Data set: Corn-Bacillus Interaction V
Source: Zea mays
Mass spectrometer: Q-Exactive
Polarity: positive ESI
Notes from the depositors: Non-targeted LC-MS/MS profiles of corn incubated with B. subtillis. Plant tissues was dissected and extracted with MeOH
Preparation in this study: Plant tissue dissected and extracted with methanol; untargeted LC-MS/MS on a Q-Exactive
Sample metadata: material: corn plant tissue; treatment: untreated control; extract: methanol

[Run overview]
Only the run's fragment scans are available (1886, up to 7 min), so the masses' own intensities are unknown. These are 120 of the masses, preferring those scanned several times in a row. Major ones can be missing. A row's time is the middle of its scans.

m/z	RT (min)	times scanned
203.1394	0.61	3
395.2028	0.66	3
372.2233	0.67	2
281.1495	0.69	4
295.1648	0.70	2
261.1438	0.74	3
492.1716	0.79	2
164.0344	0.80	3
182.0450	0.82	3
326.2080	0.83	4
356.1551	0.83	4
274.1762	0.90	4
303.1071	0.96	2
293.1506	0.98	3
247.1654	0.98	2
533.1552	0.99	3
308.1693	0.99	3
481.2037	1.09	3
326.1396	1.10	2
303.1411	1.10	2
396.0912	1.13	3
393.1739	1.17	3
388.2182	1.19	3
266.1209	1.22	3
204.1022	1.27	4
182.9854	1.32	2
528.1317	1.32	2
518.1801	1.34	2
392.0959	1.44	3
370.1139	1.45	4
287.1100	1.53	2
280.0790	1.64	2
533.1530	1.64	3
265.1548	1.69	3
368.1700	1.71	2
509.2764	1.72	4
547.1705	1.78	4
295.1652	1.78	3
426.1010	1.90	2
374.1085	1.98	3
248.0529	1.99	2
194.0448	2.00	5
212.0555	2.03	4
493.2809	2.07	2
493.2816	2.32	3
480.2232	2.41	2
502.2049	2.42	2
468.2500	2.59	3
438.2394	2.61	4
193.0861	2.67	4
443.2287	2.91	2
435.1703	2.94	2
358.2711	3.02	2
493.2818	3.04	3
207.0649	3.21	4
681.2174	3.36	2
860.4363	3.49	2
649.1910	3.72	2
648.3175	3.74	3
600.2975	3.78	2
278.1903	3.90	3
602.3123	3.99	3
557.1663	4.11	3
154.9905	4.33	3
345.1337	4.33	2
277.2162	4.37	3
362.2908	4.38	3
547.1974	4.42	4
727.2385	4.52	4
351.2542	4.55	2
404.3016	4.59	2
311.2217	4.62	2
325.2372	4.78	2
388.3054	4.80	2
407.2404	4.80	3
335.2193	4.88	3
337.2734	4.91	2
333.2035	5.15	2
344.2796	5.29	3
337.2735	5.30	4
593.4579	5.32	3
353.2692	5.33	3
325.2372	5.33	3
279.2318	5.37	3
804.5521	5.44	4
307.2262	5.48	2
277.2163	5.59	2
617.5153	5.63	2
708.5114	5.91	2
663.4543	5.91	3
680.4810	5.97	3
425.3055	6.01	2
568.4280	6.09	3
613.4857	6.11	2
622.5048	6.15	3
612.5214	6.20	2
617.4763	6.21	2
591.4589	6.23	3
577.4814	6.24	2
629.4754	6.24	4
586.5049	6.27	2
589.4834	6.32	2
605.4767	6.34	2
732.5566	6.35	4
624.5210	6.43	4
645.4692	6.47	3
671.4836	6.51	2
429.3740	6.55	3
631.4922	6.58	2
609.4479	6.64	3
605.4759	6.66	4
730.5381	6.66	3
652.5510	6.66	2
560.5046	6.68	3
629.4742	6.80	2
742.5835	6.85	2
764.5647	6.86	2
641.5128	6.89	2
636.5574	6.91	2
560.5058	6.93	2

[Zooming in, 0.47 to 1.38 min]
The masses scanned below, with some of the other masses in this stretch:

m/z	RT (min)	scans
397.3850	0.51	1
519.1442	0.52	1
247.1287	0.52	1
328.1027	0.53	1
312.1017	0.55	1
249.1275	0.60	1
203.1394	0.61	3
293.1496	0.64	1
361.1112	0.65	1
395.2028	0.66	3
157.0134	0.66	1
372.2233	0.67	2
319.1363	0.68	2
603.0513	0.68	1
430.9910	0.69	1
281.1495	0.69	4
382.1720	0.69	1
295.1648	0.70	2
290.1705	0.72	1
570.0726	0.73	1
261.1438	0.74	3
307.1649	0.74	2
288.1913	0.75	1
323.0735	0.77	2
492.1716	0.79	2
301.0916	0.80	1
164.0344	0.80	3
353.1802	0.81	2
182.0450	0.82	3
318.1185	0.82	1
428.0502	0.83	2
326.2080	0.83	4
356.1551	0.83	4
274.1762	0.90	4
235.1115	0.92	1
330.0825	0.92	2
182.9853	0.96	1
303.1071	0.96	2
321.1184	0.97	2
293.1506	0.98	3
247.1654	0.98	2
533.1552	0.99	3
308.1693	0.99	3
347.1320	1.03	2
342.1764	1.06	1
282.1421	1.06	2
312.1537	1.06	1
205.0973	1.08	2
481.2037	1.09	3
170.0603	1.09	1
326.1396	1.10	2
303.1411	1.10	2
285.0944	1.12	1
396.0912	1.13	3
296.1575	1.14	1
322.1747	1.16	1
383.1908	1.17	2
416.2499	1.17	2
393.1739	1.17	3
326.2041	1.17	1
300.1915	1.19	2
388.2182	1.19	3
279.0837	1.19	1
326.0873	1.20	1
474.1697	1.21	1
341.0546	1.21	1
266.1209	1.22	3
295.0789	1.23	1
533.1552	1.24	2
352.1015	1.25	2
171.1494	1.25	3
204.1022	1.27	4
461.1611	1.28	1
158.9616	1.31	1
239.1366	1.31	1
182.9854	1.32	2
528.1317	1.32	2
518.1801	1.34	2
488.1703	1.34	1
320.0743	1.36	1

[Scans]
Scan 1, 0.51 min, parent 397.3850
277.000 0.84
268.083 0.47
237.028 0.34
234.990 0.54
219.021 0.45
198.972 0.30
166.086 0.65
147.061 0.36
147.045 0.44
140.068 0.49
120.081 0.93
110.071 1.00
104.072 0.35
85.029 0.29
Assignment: By mass alone: 120.081 C8H10N+, 85.029 C4H5O2+. Often a marker: 120.081 (phenylalanine immonium); isomers are possible.

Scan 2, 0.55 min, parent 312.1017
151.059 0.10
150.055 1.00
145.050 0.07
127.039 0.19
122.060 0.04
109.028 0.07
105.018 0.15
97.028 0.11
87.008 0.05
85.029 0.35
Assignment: Tentative formulas, best first: C13H18N3O4S+ 0.48. By mass alone: 105.018 C3H5O4+, 85.029 C4H5O2+.

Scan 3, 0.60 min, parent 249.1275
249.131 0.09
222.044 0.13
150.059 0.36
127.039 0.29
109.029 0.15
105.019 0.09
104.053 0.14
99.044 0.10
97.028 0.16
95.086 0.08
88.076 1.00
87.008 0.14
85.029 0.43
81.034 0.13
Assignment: Tentative formulas, best first: C10H21N2O3S+ 0.54. Top candidate: [M+H]+ of C10H20N2O3S. If C10H21N2O3S+: peaks explained: 150.059 C5H12NO2S+, 127.039 C6H7O3+, 109.029 C6H5O2+, 104.053 C4H10NS+, 99.044 C5H7O2+, 97.028 C5H5O2+, 95.086 C7H11+, 88.076 C4H10NO+, 87.008 C3H3O3+, 85.029 C4H5O2+, 81.034 C5H5O+.

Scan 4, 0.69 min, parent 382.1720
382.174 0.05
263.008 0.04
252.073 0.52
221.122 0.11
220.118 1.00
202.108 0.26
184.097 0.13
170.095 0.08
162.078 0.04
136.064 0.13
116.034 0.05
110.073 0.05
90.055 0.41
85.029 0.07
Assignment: Tentatively CC(C)(COC1OC(CO)C(O)C(O)C1O)C(O)C(=O)NCCC(=O)O or a related isomer (C15H27NO10, [M+H]+). (p = 0.57). Class: Fatty Acyls.
Peaks: 382.174 = precursor | 252.073 = C8H14NO8+ | 220.118 = C9H18NO5+ | 202.108 = C9H16NO4+ | 184.097 = C9H14NO3+ | 116.034 = C4H6NO3+ | 90.055 = C3H8NO2+

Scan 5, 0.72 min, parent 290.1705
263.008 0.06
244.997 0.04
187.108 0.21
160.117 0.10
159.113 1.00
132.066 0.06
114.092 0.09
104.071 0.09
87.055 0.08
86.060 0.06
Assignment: Tentative formulas, best first: C12H24N3O5+ 0.13. By mass alone: 132.066 C5H10NO3+, 104.071 C4H10NO2+, 87.055 C3H7N2O+, 86.060 C4H8NO+.

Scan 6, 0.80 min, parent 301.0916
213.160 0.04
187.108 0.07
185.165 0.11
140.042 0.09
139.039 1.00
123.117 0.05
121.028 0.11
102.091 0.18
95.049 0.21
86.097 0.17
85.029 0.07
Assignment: Mass differences fit C6H10O5 to 139.039, C6H12O6 to 121.028. By mass alone: 86.097 C5H12N+, 85.029 C4H5O2+. Often a marker: 86.097 (leucine or isoleucine immonium); isomers are possible.

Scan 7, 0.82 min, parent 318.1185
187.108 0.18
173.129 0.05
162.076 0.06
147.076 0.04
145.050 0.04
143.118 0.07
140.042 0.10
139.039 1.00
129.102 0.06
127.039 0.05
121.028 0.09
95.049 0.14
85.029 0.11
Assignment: Tentatively Benzoic acid + 1O, O-Hex, O=C(O)c1ccc(OC2OC(CO)C(O)C(O)C2O)cc1 or a related isomer (C13H16O8, [M+NH4]+). (p = 0.57).
Peaks: 162.076 = C6H12NO4+ | 145.050 = C6H9O4+ | 139.039 = C7H7O3+ | 127.039 = C6H7O3+ | 121.028 = C7H5O2+ | 95.049 = C6H7O+ | 85.029 = C4H5O2+
Candidates for C13H16O8 [M+NH4]+, with the chance of each: Benzoic acid + 1O, O-Hex, O=C(O)c1ccc(OC2OC(CO)C(O)C(O)C2O)cc1: 10% | something else: 90%

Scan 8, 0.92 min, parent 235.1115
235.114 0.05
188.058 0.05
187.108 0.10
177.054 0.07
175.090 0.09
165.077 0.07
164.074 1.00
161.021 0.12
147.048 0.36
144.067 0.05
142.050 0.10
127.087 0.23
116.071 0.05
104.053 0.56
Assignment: C9H19N2O3S+; most likely C9H18N2O3S as [M+H]+. No structure assigned. (p = 0.98). Class: Carboxylic acids and derivatives.
Peaks: 235.114 = precursor | 187.108 = C8H15N2O3+ (loss of CH4S) | 175.090 = C7H15N2OS+ (loss of C2H4O2) | 164.074 = C6H14NO2S+ (loss of C3H5NO) | 147.048 = C6H11O2S+ (loss of C3H8N2O) | 142.050 = C6H8NO3+ | 127.087 = C6H11N2O+ | 116.071 = C5H10NO2+ | 104.053 = C4H10NS+

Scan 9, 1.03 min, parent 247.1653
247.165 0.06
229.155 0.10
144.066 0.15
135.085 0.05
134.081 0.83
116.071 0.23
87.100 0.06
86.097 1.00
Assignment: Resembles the [M+H]+ spectrum of Leu-Glu (CC(C)CC(N)C(=O)NC(CCC(=O)O)C(=O)O, m/z 261.1445); the precursor differs by +H2 -O. Formula C11H22N2O4, [M+H]+. The link is tentative.
Peaks: 247.165 = precursor | 229.155 = C11H21N2O3+ (loss of H2O) | 134.081 = C5H12NO3+ | 116.071 = C5H10NO2+ | 86.097 = C5H12N+

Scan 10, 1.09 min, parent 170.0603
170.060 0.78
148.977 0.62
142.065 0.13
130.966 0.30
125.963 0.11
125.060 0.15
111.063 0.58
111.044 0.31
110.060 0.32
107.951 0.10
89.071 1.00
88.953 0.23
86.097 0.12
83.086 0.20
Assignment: Ion formula C11H8NO+; adduct and structure open. Another ion of the same compound would help confirm this. Some main peaks are unassigned, so the spectrum may be mixed.

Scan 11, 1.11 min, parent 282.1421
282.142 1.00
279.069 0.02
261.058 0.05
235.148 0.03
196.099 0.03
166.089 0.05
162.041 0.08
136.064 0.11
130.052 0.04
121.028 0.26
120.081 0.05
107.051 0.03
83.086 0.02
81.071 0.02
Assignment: By mass alone: 83.086 C6H11+, 81.071 C6H9+.

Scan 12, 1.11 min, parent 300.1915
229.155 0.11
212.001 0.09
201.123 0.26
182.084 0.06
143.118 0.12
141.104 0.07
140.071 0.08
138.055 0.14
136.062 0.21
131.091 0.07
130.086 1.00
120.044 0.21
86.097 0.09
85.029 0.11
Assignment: Best ion formula, uncertain: C14H26N3O4+. (p = 0.51).
Peaks: 229.155 = C11H21N2O3+ (loss of C3H5NO) | 201.123 = C9H17N2O3+ (loss of C5H9NO) | 143.118 = C7H15N2O+ | 140.071 = C7H10NO2+ | 138.055 = C7H8NO2+ | 130.086 = C6H12NO2+ | 120.044 = C7H6NO+ | 86.097 = C5H12N+ | 85.029 = C4H5O2+

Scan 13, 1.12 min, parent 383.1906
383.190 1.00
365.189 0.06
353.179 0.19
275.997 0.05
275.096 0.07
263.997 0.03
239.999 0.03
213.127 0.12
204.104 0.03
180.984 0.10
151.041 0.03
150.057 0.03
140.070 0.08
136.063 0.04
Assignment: C15H28N4NaO6+; most likely C15H28N4O6 as [M+Na]+. No structure assigned. A better scan would help confirm this. (p = 0.73).
Peaks: 383.190 = precursor | 353.179 = C14H26N4NaO5+ (loss of CH2O) | 275.096 = C7H16N4NaO6+ | 213.127 = C13H15N3+• | 140.070 = C7H10NO2+ | 136.063 = C7H8N2O+•

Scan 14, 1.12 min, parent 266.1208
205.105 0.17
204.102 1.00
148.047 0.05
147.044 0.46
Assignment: C14H20NO2S+; most likely C14H20NO2S as [M]+. No structure assigned. (p = 0.87).
Peaks: 204.102 = C12H14NO2+ (loss of C2H6S) | 147.044 = C9H7O2+
Candidates for C14H20NO2S [M]+, with the chance of each: C[S+](C)CCCNC(=O)C=Cc1ccc(O)cc1 (in silico): 24% | something else: 76%

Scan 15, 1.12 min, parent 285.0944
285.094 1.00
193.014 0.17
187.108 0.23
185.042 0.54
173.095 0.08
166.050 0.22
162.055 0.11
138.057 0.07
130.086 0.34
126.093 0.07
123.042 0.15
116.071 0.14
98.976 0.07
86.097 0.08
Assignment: Mass differences fit C6H10O5 to 123.042. By mass alone: 116.071 C5H10NO2+.

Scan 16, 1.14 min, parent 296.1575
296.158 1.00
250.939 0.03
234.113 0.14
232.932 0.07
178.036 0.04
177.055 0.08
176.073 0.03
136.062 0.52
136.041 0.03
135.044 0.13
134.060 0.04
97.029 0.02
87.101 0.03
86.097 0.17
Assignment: Best ion formula, uncertain: C12H23N3NaO4+. Another ion of the same compound would help confirm this.

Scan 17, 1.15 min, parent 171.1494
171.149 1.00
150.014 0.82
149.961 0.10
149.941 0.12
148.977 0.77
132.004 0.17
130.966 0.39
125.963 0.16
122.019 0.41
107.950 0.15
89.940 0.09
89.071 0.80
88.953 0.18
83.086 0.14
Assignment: Best ion formula, uncertain: C9H19N2O+. A better scan would help confirm this. Some main peaks are unassigned, so the spectrum may be mixed.

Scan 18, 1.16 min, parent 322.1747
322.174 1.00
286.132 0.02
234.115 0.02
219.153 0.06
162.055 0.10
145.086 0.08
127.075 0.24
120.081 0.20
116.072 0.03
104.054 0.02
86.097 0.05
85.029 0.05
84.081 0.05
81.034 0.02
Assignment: Best ion formula, uncertain: C14H25N3NaO4+. The call may need more than this one scan. (p = 0.53).
Peaks: 322.174 = precursor | 162.055 = C9H8NO2+ | 145.086 = C7H13O3+ | 127.075 = C7H11O2+ | 120.081 = C8H10N+ | 116.072 = C5H10NO2+ | 86.097 = C5H12N+ | 85.029 = C4H5O2+ | 84.081 = C5H10N+ | 81.034 = C5H5O+

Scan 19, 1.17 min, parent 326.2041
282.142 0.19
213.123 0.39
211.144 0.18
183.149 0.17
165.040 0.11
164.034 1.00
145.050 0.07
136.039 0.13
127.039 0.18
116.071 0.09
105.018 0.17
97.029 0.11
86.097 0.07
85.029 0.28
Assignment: By mass alone: 116.071 C5H10NO2+, 105.018 C3H5O4+, 86.097 C5H12N+, 85.029 C4H5O2+.

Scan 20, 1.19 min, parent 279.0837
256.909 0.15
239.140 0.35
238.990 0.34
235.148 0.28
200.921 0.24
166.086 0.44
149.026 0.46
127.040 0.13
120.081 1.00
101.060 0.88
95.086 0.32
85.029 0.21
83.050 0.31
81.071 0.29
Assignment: By mass alone: 120.081 C8H10N+, 95.086 C7H11+, 85.029 C4H5O2+, 83.050 C5H7O+, 81.071 C6H9+. Often a marker: 120.081 (phenylalanine immonium); isomers are possible.

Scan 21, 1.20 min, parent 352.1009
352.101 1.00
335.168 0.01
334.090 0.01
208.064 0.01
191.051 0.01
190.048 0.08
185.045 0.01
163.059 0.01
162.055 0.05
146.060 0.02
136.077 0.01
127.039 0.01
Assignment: C14H19NNaO8+; most likely C14H19NO8 as [M+Na]+. No structure assigned. (p = 0.91).
Peaks: 352.101 = precursor | 334.090 = C14H17NNaO7+ (loss of H2O) | 190.048 = C8H9NNaO3+ | 185.045 = C8H9O5+ | 162.055 = C9H8NO2+ | 146.060 = C9H8NO+ | 127.039 = C6H7O3+
Candidates for C14H19NO8 [M+Na]+, with the chance of each: Lithospermoside, N#CC=C1C=CC(O)C(O)C1OC1OC(CO)C(O)C(O)C1O: 12% | something else: 88%

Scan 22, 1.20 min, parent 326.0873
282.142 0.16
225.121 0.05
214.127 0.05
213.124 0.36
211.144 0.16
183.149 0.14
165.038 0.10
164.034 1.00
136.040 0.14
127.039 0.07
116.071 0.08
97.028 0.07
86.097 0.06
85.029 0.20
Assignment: C14H16NO8+; most likely C14H15NO8 as [M+H]+. No structure assigned. A better scan would help confirm this. (p = 0.73).
Peaks: 164.034 = C8H6NO3+ | 136.040 = C7H6NO2+ | 127.039 = C6H7O3+ | 116.071 = C5H10NO2+ | 97.028 = C5H5O2+ | 85.029 = C4H5O2+

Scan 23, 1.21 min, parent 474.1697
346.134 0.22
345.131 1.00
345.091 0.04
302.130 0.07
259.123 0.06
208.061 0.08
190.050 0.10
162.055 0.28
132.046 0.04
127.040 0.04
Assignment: Tentatively Folinic acid, Nc1nc(=O)c2c([nH]1)NCC(CNc1ccc(C(=O)NC(CCC(=O)O)C(=O)O)cc1)N2C=O or a related isomer (C20H23N7O7, [M+H]+). (p = 0.54).
Peaks: 345.131 = C15H17N6O4+ | 208.061 = C10H10NO4+ | 190.050 = C10H8NO3+ | 162.055 = C9H8NO2+
Candidates for C20H23N7O7 [M+H]+, with the chance of each: Folinic acid, Nc1nc(=O)c2c([nH]1)NCC(CNc1ccc(C(=O)NC(CCC(=O)O)C(=O)O)cc1)N2C=O: 35% | 10-Formyltetrahydrofolate, Nc1nc2c(c(=O)[nH]1)NC(CN(C=O)c1ccc(C(=O)NC(CCC(=O)O)C(=O)O)cc1)CN2: 9% | CN1C(=O)c2nc(N)nc(=O)n2CC1CNc1ccc(C(=O)NC(CCC(=O)O)C(=O)O)cc1: 3% | something else: 53%

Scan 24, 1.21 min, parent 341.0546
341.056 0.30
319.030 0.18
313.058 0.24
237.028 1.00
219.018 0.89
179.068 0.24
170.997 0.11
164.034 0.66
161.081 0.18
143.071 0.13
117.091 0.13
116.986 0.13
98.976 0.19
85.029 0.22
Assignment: By mass alone: 143.071 C7H11O3+, 85.029 C4H5O2+.

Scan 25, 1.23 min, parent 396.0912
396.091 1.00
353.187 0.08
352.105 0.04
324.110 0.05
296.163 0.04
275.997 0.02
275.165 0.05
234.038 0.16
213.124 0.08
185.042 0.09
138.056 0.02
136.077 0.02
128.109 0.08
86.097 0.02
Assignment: C15H19NNaO10+; most likely C15H19NO10 as [M+Na]+. No structure assigned.

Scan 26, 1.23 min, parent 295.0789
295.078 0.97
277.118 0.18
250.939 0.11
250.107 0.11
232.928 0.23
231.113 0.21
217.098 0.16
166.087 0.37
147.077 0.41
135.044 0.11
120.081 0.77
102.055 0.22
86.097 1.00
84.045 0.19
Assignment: Likely inorganic or metal-containing ion. A better scan would help confirm this. (p = 0.78)

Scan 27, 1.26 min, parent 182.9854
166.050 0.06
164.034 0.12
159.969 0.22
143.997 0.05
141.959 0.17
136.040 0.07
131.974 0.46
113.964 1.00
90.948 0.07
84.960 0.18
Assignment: Likely inorganic or metal-containing ion. (p = 0.80)

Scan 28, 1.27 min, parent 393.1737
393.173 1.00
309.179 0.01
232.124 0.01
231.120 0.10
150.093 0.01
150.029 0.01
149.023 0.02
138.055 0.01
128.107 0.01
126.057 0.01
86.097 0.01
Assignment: C15H30NaO10+; most likely C15H30O10 as [M+Na]+. No structure assigned. A better scan would help confirm this. (p = 0.80).
Peaks: 393.173 = precursor | 231.120 = C9H20NaO5+ | 149.023 = C8H5O3+

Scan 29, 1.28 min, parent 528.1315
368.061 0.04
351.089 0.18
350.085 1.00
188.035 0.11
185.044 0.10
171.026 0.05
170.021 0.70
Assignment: Tentatively DIBOA + O-Hex-Hex, O=C1C(OC2OC(CO)C(OC3OC(CO)C(O)C(O)C3O)C(O)C2O)Oc2ccccc2N1O or a related isomer (C20H27NO14, [M+Na]+). Another ion of the same compound would help confirm this. (p = 0.59).
Peaks: 350.085 = C14H17NNaO8+ | 188.035 = C10H6NO3+ | 185.044 = C8H9O5+ | 170.021 = C8H5NNaO2+

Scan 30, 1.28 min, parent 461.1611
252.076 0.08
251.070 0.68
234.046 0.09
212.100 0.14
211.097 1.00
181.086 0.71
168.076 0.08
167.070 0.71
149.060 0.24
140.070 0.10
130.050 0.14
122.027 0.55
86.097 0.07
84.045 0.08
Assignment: Ion formula C19H29N2O9S+; adduct and structure open. (p = 0.99). Class: Carboxylic acids and derivatives.
Peaks: 211.097 = C11H15O4+ | 181.086 = C10H13O3+ | 167.070 = C9H11O3+ | 149.060 = C9H9O2+ | 140.070 = C7H10NO2+ | 130.050 = C5H8NO3+ | 122.027 = C3H8NO2S+ | 86.097 = C5H12N+ | 84.045 = C4H6NO+

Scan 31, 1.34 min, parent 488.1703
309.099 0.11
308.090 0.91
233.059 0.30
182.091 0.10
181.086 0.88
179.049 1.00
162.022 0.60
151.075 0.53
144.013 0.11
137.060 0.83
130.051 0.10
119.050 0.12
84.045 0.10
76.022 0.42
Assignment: C20H30N3O9S+; most likely C20H29N3O9S as [M+H]+. No structure assigned. (p = 0.99). Class: Carboxylic acids and derivatives.
Peaks: 309.099 = C15H17O7+ | 181.086 = C10H13O3+ | 162.022 = C5H8NO3S+ | 151.075 = C9H11O2+ | 137.060 = C8H9O2+ | 84.045 = C4H6NO+ | 76.022 = C2H6NS+
Candidates for C20H29N3O9S [M+H]+, with the chance of each: COc1cc(C(CCO)SCC(NC(=O)CCC(N)C(=O)O)C(=O)NCC(=O)O)ccc1O (in silico): 18% | COc1cc(CC(CO)SCC(NC(=O)CCC(N)C(=O)O)C(=O)NCC(=O)O)ccc1O: 6% | something else: 76%

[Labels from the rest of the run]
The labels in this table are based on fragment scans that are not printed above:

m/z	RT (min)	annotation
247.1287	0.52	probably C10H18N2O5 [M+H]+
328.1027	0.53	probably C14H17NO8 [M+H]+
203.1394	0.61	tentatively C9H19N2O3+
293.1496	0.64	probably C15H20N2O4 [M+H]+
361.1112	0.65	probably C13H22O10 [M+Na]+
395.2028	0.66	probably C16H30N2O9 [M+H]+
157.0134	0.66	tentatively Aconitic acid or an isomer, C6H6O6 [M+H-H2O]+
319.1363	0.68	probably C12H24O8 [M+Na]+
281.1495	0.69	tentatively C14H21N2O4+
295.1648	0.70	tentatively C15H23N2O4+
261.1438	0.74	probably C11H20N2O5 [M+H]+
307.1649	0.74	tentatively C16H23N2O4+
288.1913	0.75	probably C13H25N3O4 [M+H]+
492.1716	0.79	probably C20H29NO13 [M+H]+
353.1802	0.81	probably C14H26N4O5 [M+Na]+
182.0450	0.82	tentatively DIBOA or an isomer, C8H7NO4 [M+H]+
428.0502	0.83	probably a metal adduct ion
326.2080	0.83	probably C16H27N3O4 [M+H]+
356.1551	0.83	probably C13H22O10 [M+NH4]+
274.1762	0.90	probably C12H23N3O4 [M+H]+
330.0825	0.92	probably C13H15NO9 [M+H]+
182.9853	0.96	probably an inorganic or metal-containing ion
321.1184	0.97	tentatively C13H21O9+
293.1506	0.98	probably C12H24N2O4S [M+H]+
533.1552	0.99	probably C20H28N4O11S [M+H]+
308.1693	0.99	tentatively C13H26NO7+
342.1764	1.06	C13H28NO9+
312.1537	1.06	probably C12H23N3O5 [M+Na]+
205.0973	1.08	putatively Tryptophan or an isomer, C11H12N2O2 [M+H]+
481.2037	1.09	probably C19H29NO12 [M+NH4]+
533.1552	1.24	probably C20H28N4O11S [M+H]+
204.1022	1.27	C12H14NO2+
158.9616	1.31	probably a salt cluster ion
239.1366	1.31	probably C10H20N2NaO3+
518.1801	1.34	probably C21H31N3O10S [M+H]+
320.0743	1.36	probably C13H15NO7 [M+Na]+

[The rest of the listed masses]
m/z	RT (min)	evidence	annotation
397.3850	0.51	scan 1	unlabelled
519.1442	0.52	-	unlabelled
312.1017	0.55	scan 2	unlabelled
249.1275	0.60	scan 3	unlabelled
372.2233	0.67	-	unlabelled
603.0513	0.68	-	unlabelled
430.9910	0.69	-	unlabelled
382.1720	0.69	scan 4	tentatively CC(C)(COC1OC(CO)C(O)C(O)C1O)C(O)C(=O)NCCC(=O)O or an isomer, C15H27NO10 [M+H]+
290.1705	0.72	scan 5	unlabelled
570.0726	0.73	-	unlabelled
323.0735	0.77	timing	probably [M+Na]+ of the molecule that gives 318.1185 (tentatively Benzoic acid + 1O, O-Hex or an isomer)
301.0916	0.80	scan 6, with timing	probably [M+H]+ of the molecule that gives 318.1185 (tentatively Benzoic acid + 1O, O-Hex or an isomer)
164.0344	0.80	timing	probably [M+H-H2O]+ of the molecule that gives 182.0450 (tentatively DIBOA or an isomer)
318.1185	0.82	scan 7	tentatively Benzoic acid + 1O, O-Hex or an isomer, C13H16O8 [M+NH4]+
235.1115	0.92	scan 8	probably C9H18N2O3S [M+H]+
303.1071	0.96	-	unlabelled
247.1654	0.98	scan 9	probably C11H22N2O4 [M+H]+
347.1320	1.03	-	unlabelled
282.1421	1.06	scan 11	unlabelled
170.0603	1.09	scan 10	probably C11H8NO+ (the spectrum may be mixed)
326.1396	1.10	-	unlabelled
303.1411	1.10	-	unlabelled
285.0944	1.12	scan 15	unlabelled
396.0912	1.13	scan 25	probably C15H19NO10 [M+Na]+
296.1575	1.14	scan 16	tentatively C12H23N3NaO4+
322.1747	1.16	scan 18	tentatively C14H25N3NaO4+
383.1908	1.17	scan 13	probably C15H28N4O6 [M+Na]+
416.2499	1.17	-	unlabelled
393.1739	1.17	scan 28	probably C15H30O10 [M+Na]+
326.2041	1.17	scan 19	unlabelled
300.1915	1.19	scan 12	tentatively C14H26N3O4+
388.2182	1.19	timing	probably [M+NH4]+ of the molecule that gives 393.1739 (C15H30O10)
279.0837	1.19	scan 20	unlabelled
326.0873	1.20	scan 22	probably C14H15NO8 [M+H]+
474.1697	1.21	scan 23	tentatively Folinic acid or an isomer, C20H23N7O7 [M+H]+
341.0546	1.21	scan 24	unlabelled
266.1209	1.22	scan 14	probably C14H20NO2S [M]+
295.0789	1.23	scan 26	probably an inorganic or metal-containing ion
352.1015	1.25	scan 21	probably C14H19NO8 [M+Na]+
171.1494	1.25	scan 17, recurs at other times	tentatively C9H19N2O+ (the spectrum may be mixed) (perhaps background, or a peak's tail)
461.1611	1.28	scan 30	C19H29N2O9S+
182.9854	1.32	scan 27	probably an inorganic or metal-containing ion
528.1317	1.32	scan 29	tentatively DIBOA + O-Hex-Hex or an isomer, C20H27NO14 [M+Na]+
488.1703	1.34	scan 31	probably C20H29N3O9S [M+H]+

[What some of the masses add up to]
- At 0.82 min, 2 masses probably come from one molecule, tentatively DIBOA or an isomer (C8H7NO4): 182.0450 [M+H]+ and 164.0344 [M+H-H2O]+.
- At 0.82 min, 3 masses probably come from one molecule, tentatively Benzoic acid + 1O, O-Hex or an isomer (C13H16O8): 318.1185 [M+NH4]+, 301.0916 [M+H]+ and 323.0735 [M+Na]+.
- At 1.17 min, 2 masses probably come from one molecule, C15H30O10: 393.1739 [M+Na]+ and 388.2182 [M+NH4]+.